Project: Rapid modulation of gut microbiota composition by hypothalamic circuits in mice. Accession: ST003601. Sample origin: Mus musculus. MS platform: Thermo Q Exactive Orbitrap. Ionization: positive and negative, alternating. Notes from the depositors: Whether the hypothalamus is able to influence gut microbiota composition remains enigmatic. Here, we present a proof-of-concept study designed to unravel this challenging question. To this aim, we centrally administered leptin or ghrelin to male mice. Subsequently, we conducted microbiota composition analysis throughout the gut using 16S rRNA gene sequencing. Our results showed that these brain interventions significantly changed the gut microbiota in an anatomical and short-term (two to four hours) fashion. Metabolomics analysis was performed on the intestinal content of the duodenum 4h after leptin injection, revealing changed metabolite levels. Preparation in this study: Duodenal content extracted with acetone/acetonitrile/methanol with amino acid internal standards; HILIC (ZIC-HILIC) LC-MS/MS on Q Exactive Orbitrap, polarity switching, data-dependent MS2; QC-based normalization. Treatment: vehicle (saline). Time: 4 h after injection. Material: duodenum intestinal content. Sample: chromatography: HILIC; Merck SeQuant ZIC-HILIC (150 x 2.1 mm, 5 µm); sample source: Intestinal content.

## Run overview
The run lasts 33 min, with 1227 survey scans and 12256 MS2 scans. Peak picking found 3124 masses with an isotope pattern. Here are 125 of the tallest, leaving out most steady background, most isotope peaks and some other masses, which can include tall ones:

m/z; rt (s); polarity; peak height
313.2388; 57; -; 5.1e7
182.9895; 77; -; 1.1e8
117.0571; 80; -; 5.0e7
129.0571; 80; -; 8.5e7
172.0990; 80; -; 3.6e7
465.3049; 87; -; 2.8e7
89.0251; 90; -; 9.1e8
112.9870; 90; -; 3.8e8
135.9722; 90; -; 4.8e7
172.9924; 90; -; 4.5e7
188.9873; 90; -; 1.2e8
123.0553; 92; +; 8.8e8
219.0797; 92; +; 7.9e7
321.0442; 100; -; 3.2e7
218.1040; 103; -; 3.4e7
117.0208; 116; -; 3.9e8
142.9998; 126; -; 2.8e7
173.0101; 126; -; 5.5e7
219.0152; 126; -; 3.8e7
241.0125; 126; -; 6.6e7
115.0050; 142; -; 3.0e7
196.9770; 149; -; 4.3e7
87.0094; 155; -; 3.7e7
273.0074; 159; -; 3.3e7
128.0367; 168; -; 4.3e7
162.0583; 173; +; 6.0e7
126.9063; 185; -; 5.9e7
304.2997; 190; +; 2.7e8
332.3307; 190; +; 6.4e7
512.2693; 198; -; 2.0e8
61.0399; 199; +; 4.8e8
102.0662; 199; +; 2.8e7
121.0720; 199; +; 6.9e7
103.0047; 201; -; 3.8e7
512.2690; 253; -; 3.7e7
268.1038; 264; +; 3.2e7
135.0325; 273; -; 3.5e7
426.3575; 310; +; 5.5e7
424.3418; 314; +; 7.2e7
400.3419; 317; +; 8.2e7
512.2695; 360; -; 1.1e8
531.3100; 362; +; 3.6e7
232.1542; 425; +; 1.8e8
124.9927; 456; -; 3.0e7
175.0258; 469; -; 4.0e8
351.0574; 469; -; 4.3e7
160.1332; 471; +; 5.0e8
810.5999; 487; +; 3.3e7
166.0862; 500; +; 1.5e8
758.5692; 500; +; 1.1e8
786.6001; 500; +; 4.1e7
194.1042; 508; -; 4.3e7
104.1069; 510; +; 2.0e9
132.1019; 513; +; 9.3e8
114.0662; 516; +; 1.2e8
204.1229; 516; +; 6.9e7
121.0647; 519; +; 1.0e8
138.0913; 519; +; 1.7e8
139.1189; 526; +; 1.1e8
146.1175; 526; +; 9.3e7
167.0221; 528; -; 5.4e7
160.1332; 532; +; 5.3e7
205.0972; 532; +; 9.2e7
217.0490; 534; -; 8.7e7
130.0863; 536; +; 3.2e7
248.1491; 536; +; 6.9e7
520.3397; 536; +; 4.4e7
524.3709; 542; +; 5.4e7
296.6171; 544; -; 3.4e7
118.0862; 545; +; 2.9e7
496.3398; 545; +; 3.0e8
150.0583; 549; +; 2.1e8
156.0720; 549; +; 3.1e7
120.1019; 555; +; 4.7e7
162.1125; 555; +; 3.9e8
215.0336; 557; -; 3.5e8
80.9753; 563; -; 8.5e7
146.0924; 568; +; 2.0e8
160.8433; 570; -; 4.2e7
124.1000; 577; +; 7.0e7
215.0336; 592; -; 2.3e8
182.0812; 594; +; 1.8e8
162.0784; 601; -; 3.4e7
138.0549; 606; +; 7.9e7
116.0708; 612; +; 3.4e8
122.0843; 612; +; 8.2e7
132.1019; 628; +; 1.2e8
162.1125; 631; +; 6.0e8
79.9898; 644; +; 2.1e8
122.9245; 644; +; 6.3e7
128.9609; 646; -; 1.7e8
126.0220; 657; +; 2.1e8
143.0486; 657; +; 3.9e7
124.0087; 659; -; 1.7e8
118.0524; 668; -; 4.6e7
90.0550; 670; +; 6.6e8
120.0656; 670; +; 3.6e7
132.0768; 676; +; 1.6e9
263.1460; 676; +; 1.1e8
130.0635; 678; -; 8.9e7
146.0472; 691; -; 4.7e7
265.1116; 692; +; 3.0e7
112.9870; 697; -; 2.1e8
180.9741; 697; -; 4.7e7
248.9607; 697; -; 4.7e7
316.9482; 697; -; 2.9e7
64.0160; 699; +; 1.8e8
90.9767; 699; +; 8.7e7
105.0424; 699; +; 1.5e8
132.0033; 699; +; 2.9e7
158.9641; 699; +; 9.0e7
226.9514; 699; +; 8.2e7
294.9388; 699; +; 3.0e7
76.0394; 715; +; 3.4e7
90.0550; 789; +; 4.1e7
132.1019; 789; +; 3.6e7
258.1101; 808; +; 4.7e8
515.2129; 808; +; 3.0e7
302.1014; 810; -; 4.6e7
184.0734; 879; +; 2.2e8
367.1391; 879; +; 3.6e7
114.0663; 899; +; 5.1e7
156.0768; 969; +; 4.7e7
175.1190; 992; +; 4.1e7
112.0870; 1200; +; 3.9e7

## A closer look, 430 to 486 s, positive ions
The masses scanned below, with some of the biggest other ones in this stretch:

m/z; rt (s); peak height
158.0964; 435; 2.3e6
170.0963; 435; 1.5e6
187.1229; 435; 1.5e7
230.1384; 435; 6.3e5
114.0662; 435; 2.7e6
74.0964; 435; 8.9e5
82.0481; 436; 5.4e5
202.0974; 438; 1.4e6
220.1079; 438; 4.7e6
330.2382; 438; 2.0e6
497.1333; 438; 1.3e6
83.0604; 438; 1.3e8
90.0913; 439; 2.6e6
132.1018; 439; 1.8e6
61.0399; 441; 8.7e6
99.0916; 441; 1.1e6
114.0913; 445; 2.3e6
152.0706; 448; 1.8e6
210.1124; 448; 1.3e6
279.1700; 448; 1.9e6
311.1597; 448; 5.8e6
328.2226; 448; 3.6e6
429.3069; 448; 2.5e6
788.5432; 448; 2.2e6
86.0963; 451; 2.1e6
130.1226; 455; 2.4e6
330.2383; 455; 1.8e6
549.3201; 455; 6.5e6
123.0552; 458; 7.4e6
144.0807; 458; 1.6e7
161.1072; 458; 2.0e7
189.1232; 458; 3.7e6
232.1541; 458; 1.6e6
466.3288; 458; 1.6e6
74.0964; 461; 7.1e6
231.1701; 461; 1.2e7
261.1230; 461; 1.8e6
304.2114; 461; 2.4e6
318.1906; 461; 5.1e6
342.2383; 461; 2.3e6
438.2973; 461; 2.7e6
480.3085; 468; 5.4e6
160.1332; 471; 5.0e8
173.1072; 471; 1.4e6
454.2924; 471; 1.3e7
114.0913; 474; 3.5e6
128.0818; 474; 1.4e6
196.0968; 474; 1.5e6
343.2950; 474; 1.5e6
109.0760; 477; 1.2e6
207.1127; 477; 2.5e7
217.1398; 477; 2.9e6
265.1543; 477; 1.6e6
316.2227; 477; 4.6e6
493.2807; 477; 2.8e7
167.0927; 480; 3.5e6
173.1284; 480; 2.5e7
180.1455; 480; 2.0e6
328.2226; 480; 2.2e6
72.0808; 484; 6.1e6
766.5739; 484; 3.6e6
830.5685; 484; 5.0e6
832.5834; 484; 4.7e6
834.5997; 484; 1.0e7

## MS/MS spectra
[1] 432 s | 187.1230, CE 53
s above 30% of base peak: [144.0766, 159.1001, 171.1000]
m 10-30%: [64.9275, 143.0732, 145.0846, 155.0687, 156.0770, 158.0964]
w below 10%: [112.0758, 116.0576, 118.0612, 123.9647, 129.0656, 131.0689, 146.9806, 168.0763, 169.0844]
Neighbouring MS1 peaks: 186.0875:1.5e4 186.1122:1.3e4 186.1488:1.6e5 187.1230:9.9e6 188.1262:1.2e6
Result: Ion formula probably C12H15N2+. Some main peaks are unassigned, so the spectrum may be mixed.

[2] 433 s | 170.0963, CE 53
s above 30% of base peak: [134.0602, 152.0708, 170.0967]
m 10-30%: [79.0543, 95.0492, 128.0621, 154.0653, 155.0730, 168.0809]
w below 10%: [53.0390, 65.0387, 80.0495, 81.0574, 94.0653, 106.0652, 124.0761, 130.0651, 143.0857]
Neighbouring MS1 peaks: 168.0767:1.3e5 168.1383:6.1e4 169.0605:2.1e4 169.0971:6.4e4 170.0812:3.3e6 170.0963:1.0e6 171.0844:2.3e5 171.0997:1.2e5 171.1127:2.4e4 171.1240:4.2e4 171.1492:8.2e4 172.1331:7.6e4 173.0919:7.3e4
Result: Ion formula probably C12H12N+. Some main peaks are unassigned, so the spectrum may be mixed. The spectrum may be mixed.

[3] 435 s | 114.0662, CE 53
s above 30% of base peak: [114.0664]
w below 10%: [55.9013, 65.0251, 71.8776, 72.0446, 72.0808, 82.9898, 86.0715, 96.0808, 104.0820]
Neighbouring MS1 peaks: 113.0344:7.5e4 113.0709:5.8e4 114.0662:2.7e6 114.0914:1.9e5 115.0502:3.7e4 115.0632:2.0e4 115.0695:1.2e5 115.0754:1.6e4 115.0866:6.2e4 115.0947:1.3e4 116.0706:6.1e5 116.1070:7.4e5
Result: Ion C4H8N3O+, likely [M+H]+ of C4H7N3O; structure open.

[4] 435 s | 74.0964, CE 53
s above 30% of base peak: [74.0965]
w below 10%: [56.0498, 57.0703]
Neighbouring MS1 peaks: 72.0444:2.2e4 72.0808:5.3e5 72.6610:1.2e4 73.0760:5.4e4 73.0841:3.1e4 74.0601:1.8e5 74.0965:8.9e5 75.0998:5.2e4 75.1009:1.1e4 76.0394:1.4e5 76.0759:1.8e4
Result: Composition C4H12N+; not identified further. Confidence 1.00.
Peak assignments: 74.0965 = C4H12N+ (precursor) | 57.0703 = C4H9+ (loss of NH3)

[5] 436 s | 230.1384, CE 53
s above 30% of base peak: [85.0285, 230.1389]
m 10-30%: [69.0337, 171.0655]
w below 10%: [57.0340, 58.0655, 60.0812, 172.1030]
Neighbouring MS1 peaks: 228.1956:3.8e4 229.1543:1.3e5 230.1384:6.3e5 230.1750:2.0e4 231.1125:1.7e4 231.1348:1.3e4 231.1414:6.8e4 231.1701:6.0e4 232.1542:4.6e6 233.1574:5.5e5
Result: [M+H]+ of CAR 4:1, C11H19NO4 (rule-based lipid annotation). The chain is known only by its carbons and double bonds.
Peak assignments: 230.1389 = C11H20NO4+ (precursor) | 171.0655 = C8H11O4+ (loss of C3H9N) | 85.0285 = C4H5O2+ | 69.0337 = C4H5O+ | 60.0812 = C3H10N+ | 58.0655 = C3H8N+

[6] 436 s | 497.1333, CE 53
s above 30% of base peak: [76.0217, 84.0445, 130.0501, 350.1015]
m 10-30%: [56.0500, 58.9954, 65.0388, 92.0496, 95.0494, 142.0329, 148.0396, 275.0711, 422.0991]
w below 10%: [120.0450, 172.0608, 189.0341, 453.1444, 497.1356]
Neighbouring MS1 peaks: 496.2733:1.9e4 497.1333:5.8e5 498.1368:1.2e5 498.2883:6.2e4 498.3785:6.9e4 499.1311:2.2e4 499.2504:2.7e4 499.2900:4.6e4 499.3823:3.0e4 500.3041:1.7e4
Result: Ion C20H25N4O9S+, likely [M+H]+ of C20H24N4O9S; structure open. Confidence 0.78.
Peak assignments: 497.1356 = C20H25N4O9S+ (precursor) | 453.1444 = C19H25N4O7S+ (loss of CO2) | 275.0711 = C18H11O3+ | 172.0608 = C7H10NO4+ | 148.0396 = C8H6NO2+ | 142.0329 = C6H8NOS+ | 130.0501 = C5H8NO3+ | 120.0450 = C7H6NO+ | 95.0494 = C6H7O+ | 92.0496 = C6H6N+ | 84.0445 = C4H6NO+ | 76.0217 = C2H6NS+ | 65.0388 = C5H5+ | 58.9954 = C2H3S+ | 56.0500 = C3H6N+

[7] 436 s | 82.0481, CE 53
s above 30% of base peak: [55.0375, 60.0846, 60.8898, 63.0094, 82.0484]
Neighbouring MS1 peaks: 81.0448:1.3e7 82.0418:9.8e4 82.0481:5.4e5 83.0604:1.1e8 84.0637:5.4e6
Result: Composition C4H5N2+; not identified further. What was isolated is the M+1 isotope of that ion.

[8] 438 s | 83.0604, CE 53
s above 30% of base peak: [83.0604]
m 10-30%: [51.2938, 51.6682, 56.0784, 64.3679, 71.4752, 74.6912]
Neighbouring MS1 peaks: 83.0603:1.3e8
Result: Composition C4H7N2+; not identified further. This scan alone may not settle the call. Some main peaks are unassigned, so the spectrum may be mixed.

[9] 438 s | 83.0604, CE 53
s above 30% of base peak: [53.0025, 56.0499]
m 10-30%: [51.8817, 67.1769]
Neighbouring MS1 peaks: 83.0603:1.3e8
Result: Ion C4H7N2+, likely [M+H]+ of C4H6N2; structure open. Some main peaks are unassigned, so the spectrum may be mixed.

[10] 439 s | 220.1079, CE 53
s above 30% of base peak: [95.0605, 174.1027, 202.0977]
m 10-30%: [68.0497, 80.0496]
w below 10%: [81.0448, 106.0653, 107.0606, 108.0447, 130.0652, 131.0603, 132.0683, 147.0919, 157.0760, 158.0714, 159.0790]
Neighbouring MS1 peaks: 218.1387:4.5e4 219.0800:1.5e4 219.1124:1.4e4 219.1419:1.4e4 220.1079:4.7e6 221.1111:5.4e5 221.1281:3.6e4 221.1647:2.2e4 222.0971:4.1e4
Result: Ion C11H14N3O2+, likely [M+H]+ of C11H13N3O2; structure open. Confidence 1.00.
Candidates for C11H13N3O2 [M+H]+, with the chance of each: O=Cc1ccc(CO)n1CCc1c[nH]cn1 (in silico) (0.15) | 2-(1H-imidazol-5-yl)-4-(1H-pyrrol-3-yl)butanoic acid, O=C(O)C(CCc1cc[nH]c1)c1cnc[nH]1 (0.03) | other (0.82)
Peak assignments: 202.0977 = C11H12N3O+ (loss of H2O) | 174.1027 = C10H12N3+ (loss of CH2O2) | 158.0714 = C9H8N3+ (loss of C2H6O2) | 157.0760 = C10H9N2+ (loss of CH5NO2) | 147.0919 = C9H11N2+ (loss of C2H3NO2) | 130.0652 = C9H8N+ (loss of C2H6N2O2) | 107.0606 = C6H7N2+ | 95.0605 = C5H7N2+ | 81.0448 = C4H5N2+ | 80.0496 = C5H6N+ | 68.0497 = C4H6N+

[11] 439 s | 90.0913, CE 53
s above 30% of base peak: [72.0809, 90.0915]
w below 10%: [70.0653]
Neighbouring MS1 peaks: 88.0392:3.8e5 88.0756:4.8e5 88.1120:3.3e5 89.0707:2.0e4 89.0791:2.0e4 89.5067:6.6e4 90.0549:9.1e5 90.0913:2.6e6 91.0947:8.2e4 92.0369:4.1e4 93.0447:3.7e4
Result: [M+H]+ of C4H11NO, probably Dimethylethanolamine, CN(C)CCO. Confidence 0.77. Class: Organonitrogen compounds.
Candidates for C4H11NO [M+H]+, with the chance of each: Dimethylethanolamine, CN(C)CCO (0.77) | other (0.23)
Peak assignments: 90.0915 = C4H12NO+ (precursor) | 72.0809 = C4H10N+ (loss of H2O)

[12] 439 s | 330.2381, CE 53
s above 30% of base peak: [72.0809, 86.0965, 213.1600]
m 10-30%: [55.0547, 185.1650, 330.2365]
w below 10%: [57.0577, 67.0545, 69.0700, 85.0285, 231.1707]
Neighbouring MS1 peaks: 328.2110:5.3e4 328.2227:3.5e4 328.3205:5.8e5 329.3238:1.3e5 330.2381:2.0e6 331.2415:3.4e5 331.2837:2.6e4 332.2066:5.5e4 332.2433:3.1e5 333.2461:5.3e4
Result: [M+H]+ of C16H31N3O4; a weak lead is Val-Val-Ile, CCC(C)C(NC(=O)C(NC(=O)C(N)C(C)C)C(C)C)C(=O)O or something close to it. Confidence 0.52.
Candidates for C16H31N3O4 [M+H]+, with the chance of each: Val-Val-Ile, CCC(C)C(NC(=O)C(NC(=O)C(N)C(C)C)C(C)C)C(=O)O (0.21) | Val-Ile-Val, CCC(C)C(NC(=O)C(N)C(C)C)C(=O)NC(C(=O)O)C(C)C (0.13) | other (0.66)
Peak assignments: 330.2365 = C16H32N3O4+ (precursor) | 213.1600 = C11H21N2O2+ | 185.1650 = C10H21N2O+ | 86.0965 = C5H12N+ | 85.0285 = C4H5O2+ | 72.0809 = C4H10N+ | 69.0700 = C5H9+ | 55.0547 = C4H7+

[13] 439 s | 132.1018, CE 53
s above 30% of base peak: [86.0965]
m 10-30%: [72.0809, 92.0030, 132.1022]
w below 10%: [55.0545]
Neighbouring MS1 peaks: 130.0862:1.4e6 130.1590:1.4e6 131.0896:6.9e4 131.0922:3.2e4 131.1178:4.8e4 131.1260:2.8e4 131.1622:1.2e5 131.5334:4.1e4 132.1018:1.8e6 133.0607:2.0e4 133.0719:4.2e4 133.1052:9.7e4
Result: Ion C6H14NO2+, likely [M+H]+ of C6H13NO2; structure open. Confidence 0.79.
Candidates for C6H13NO2 [M+H]+, with the chance of each: Leucine, CC(C)CC(N)C(=O)O (0.27) | other (0.73)
Peak assignments: 132.1022 = C6H14NO2+ (precursor) | 86.0965 = C5H12N+ (loss of CH2O2) | 72.0809 = C4H10N+ (loss of C2H4O2) | 55.0545 = C4H7+ (loss of C2H7NO2)

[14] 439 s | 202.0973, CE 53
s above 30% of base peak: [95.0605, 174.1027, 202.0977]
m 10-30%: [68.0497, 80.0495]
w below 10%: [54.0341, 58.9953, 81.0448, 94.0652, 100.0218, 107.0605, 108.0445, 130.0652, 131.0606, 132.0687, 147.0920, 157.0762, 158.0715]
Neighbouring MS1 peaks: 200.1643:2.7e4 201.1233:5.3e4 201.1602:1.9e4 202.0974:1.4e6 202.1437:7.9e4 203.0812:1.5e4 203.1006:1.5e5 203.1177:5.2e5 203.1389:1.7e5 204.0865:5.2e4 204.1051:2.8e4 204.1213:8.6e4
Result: Comes out with scan 10, and together they fit one molecule, C11H13N3O2, as [M+H]+ there and [M+H-H2O]+ here. That would make the ion C11H12N3O+.
Peak assignments: 202.0977 = C11H12N3O+ (precursor) | 174.1027 = C10H12N3+ (loss of CO) | 158.0715 = C9H8N3+ (loss of C2H4O) | 157.0762 = C10H9N2+ (loss of CH3NO) | 147.0920 = C9H11N2+ (loss of C2HNO) | 132.0687 = C8H8N2+• | 131.0606 = C8H7N2+ (loss of C3H5NO) | 130.0652 = C9H8N+ (loss of C2H4N2O) | 108.0445 = C6H6NO+ (loss of C5H6N2) | 107.0605 = C6H7N2+ (loss of C5H5NO) | 95.0605 = C5H7N2+ | 94.0652 = C6H8N+ | 81.0448 = C4H5N2+ | 80.0495 = C5H6N+ | 68.0497 = C4H6N+ | 54.0341 = C3H4N+

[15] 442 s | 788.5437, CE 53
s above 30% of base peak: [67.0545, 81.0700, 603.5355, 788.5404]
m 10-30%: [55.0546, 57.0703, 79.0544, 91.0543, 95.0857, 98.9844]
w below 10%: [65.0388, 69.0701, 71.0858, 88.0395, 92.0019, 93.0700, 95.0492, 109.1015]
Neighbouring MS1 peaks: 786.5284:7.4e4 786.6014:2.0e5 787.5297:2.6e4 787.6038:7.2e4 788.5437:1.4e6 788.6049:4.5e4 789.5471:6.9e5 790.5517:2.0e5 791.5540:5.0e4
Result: phosphatidylserine; PS 36:2; C42H78NO10P; [M+H]+.
Peak assignments: 788.5404 = C42H79NO10P+ (precursor) | 603.5355 = C39H71O4+ | 109.1015 = C8H13+ | 98.9844 = H4O4P+ | 95.0857 = C7H11+ | 95.0492 = C6H7O+ | 93.0700 = C7H9+ | 91.0543 = C7H7+ | 88.0395 = C3H6NO2+ | 81.0700 = C6H9+ | 79.0544 = C6H7+ | 71.0858 = C5H11+ | 69.0701 = C5H9+ | 67.0545 = C5H7+ | 65.0388 = C5H5+ | 57.0703 = C4H9+ | 55.0546 = C4H7+

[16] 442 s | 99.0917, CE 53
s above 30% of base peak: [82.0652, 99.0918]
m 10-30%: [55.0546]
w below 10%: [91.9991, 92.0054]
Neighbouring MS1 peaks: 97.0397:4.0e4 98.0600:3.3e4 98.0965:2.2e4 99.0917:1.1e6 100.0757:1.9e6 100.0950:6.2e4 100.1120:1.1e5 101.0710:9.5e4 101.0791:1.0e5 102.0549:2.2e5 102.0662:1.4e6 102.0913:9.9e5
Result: Ion C5H11N2+, likely [M+H]+ of C5H10N2; structure open. Confidence 0.74.
Candidates for C5H10N2 [M+H]+, with the chance of each: 3-methylbut-2-enimidamide, CC(C)=CC(=N)N (0.18) | piperidin-2-imine, [H]N=C1CCCCN1 (0.11) | 3-methylbut-3-enimidamide, C=C(C)CC(=N)N (0.09) | other (0.62)
Peak assignments: 99.0918 = C5H11N2+ (precursor) | 82.0652 = C5H8N+ (loss of NH3) | 55.0546 = C4H7+ (loss of CH4N2)

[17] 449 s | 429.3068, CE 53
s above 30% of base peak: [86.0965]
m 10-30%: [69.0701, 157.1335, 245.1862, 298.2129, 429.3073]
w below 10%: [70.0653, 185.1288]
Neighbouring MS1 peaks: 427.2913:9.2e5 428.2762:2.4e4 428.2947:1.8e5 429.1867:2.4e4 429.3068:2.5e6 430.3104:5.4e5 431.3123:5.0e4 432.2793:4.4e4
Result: Ion C21H41N4O5+, likely [M+H]+ of C21H40N4O5; structure open. Confidence 0.96.
Peak assignments: 429.3073 = C21H41N4O5+ (precursor) | 298.2129 = C15H28N3O3+ | 245.1862 = C12H25N2O3+ | 185.1288 = C9H17N2O2+ | 157.1335 = C8H17N2O+ | 86.0965 = C5H12N+ | 69.0701 = C5H9+

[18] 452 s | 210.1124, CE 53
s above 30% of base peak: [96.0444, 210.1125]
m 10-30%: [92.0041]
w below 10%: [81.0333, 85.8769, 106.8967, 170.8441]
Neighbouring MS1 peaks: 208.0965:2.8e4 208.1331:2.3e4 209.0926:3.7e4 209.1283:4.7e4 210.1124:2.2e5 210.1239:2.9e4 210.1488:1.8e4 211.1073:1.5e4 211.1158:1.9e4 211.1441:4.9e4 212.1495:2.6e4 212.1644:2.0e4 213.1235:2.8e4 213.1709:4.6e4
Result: Ion formula probably C11H16NO3+. Confidence 0.85.
Peak assignments: 210.1125 = C11H16NO3+ (precursor) | 96.0444 = C5H6NO+ | 81.0333 = C5H5O+

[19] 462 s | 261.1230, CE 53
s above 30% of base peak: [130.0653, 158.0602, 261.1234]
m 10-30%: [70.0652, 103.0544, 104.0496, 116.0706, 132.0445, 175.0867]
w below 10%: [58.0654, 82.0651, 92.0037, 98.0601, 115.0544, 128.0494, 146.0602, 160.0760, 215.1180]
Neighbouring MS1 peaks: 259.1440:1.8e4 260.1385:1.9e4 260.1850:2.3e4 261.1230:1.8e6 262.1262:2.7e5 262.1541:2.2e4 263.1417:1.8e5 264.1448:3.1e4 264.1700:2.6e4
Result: Composition C14H17N2O3+; not identified further. Confidence 0.99.
Peak assignments: 261.1234 = C14H17N2O3+ (precursor) | 215.1180 = C13H15N2O+ (loss of CH2O2) | 175.0867 = C10H11N2O+ (loss of C4H6O2) | 160.0760 = C10H10NO+ | 158.0602 = C10H8NO+ | 146.0602 = C9H8NO+ | 132.0445 = C8H6NO+ | 130.0653 = C9H8N+ | 128.0494 = C9H6N+ | 116.0706 = C5H10NO2+ | 115.0544 = C9H7+ | 104.0496 = C7H6N+ | 103.0544 = C8H7+ | 98.0601 = C5H8NO+ | 82.0651 = C5H8N+ | 70.0652 = C4H8N+ | 58.0654 = C3H8N+

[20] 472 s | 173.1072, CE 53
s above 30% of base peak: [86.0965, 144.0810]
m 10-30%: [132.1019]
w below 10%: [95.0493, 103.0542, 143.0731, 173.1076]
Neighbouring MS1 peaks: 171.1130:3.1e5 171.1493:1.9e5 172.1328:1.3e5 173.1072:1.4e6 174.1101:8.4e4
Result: Composition C11H13N2+; not identified further. Confidence 1.00.
Peak assignments: 173.1076 = C11H13N2+ (precursor) | 144.0810 = C10H10N+ (loss of CH3N)

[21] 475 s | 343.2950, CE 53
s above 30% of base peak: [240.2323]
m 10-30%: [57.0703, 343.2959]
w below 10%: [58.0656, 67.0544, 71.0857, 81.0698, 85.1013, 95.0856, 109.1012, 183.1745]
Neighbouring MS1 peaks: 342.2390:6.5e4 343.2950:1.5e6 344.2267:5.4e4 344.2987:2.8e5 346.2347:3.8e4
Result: Level 2: Lauramidopropyl betaine | C19H38N2O3 | [M+H]+ | CCCCCCCCCCCC(=O)NCCC[N+](C)(C)CC(=O)[O-] Branching and double-bond position are not determined by this spectrum.
Peak assignments: 343.2959 = C19H39N2O3+ (precursor) | 240.2323 = C15H30NO+ | 183.1745 = C12H23O+ | 109.1012 = C8H13+ | 95.0856 = C7H11+ | 85.1013 = C6H13+ | 81.0698 = C6H9+ | 71.0857 = C5H11+ | 67.0544 = C5H7+ | 58.0656 = C3H8N+ | 57.0703 = C4H9+

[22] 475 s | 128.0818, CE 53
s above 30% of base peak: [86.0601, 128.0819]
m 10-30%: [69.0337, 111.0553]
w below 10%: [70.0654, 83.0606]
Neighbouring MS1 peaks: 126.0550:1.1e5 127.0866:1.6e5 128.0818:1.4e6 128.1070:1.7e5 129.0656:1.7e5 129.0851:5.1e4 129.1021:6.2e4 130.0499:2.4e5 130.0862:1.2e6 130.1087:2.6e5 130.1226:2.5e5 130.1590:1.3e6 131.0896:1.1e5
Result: Composition C5H10N3O+; not identified further. Confidence 1.00.
Candidates, with the chance of each: 4-guanidinobutanoic acid, NC(N)=NCCCC(=O)O as [M+H-H2O]+ (0.07) | NC1=NCCCC(=O)N1 as [M+H]+ (in silico) (0.04) | other (0.89)
Peak assignments: 128.0819 = C5H10N3O+ (precursor) | 111.0553 = C5H7N2O+ (loss of NH3) | 86.0601 = C4H8NO+ (loss of CH2N2) | 70.0654 = C4H8N+ (loss of CH2N2O) | 69.0337 = C4H5O+ (loss of CH5N3)

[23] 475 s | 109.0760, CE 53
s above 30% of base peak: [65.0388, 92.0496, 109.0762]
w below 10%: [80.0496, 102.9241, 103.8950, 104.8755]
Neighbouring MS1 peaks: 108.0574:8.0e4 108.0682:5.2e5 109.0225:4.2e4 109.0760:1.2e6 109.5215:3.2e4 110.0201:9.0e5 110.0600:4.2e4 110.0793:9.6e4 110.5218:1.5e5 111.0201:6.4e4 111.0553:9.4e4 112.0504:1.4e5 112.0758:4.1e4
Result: Ion C6H9N2+, likely [M+H]+ of C6H8N2; structure open. Confidence 0.95.
Peak assignments: 109.0762 = C6H9N2+ (precursor) | 92.0496 = C6H6N+ (loss of NH3) | 65.0388 = C5H5+ (loss of CH4N2)

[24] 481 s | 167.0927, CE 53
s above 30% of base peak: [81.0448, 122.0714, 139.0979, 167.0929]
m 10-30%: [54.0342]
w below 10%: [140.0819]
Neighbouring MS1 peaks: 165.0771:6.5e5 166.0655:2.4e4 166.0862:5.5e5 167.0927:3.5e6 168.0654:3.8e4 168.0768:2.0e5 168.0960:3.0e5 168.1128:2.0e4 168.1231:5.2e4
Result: Composition C7H11N4O+; not identified further. Confidence 0.99.
Peak assignments: 167.0929 = C7H11N4O+ (precursor) | 139.0979 = C6H11N4+ (loss of CO) | 122.0714 = C6H8N3+ (loss of CH3NO) | 81.0448 = C4H5N2+ (loss of C3H6N2O) | 54.0342 = C3H4N+

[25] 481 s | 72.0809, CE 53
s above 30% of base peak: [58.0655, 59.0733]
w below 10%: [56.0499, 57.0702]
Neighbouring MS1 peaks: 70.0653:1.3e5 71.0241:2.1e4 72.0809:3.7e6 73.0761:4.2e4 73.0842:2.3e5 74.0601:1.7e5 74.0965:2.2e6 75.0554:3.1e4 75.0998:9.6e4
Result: Composition C4H10N+; not identified further. Confidence 0.96.
Peak assignments: 58.0655 = C3H8N+ (loss of CH2) | 56.0499 = C3H6N+ (loss of CH4)

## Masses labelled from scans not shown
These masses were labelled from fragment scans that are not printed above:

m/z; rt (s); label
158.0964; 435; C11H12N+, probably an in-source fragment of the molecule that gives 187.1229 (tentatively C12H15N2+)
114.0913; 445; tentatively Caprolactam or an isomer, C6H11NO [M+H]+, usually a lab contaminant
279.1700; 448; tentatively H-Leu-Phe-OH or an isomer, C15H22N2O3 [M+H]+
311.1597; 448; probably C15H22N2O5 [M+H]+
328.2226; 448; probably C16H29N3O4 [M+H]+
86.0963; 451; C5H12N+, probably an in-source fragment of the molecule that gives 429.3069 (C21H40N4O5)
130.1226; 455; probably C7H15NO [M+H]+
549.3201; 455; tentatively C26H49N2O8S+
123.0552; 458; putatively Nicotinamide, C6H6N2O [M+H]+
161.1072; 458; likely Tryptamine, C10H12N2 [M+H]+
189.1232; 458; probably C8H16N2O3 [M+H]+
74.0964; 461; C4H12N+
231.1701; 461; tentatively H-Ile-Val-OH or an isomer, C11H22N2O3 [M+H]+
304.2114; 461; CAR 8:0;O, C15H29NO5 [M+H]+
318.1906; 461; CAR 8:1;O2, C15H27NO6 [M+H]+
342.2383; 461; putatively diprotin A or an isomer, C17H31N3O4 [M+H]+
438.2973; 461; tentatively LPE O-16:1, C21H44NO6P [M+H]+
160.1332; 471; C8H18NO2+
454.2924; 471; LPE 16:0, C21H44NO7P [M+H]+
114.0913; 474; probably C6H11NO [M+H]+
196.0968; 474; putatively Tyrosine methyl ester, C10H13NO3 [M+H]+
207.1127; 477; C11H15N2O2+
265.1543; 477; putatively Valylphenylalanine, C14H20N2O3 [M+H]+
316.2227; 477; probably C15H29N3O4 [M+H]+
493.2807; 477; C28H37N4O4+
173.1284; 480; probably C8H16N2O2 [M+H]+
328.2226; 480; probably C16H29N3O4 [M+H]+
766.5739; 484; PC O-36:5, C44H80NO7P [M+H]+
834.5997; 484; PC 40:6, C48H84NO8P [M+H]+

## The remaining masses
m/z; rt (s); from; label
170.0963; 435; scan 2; tentatively C12H12N+ (the spectrum may be mixed)
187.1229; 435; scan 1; tentatively C12H15N2+ (the spectrum may be mixed)
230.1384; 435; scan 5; CAR 4:1, C11H19NO4 [M+H]+
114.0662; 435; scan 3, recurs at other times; probably C4H7N3O [M+H]+ (perhaps background, or a peak's tail)
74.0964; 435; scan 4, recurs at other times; C4H12N+ (perhaps background, or a peak's tail)
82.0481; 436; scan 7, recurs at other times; perhaps an isotope peak of C4H5N2+ (perhaps background, or a peak's tail)
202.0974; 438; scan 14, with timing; probably [M+H-H2O]+ of the molecule that gives 220.1079 (C11H13N3O2)
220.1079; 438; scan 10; probably C11H13N3O2 [M+H]+
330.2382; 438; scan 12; tentatively Val-Val-Ile or an isomer, C16H31N3O4 [M+H]+
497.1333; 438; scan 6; probably C20H24N4O9S [M+H]+
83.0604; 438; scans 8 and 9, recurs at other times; probably C4H6N2 [M+H]+ (the spectrum may be mixed) (perhaps background, or a peak's tail)
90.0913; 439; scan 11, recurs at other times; likely Dimethylethanolamine, C4H11NO [M+H]+ (perhaps background, or a peak's tail)
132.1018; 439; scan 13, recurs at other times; probably C6H13NO2 [M+H]+ (perhaps background, or a peak's tail)
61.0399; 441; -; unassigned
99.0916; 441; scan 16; probably C5H10N2 [M+H]+
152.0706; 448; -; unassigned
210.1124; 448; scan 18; tentatively C11H16NO3+
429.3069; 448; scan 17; probably C21H40N4O5 [M+H]+
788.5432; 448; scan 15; PS 36:2, C42H78NO10P [M+H]+
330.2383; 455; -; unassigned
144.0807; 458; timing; probably [M+H-NH3]+ of the molecule that gives 161.1072 (likely Tryptamine)
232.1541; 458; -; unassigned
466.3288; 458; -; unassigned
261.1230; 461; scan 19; C14H17N2O3+
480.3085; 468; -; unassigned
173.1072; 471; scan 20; C11H13N2+
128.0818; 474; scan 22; C5H10N3O+
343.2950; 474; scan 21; putatively Lauramidopropyl betaine or an isomer, C19H38N2O3 [M+H]+, usually a lab contaminant
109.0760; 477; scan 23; probably C6H8N2 [M+H]+
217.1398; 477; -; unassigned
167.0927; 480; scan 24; C7H11N4O+
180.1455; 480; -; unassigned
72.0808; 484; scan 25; C4H10N+
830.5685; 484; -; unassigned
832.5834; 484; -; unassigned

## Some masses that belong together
- At 438 s, 2 masses probably come from one molecule, C11H13N3O2: 220.1079 [M+H]+ and 202.0974 [M+H-H2O]+.
- At 448 s, 2 masses probably come from one molecule, C21H40N4O5: 429.3069 [M+H]+ and 86.0963 fragment.
- At 458 s, 2 masses probably come from one molecule, likely Tryptamine (C10H12N2): 161.1072 [M+H]+ and 144.0807 [M+H-NH3]+.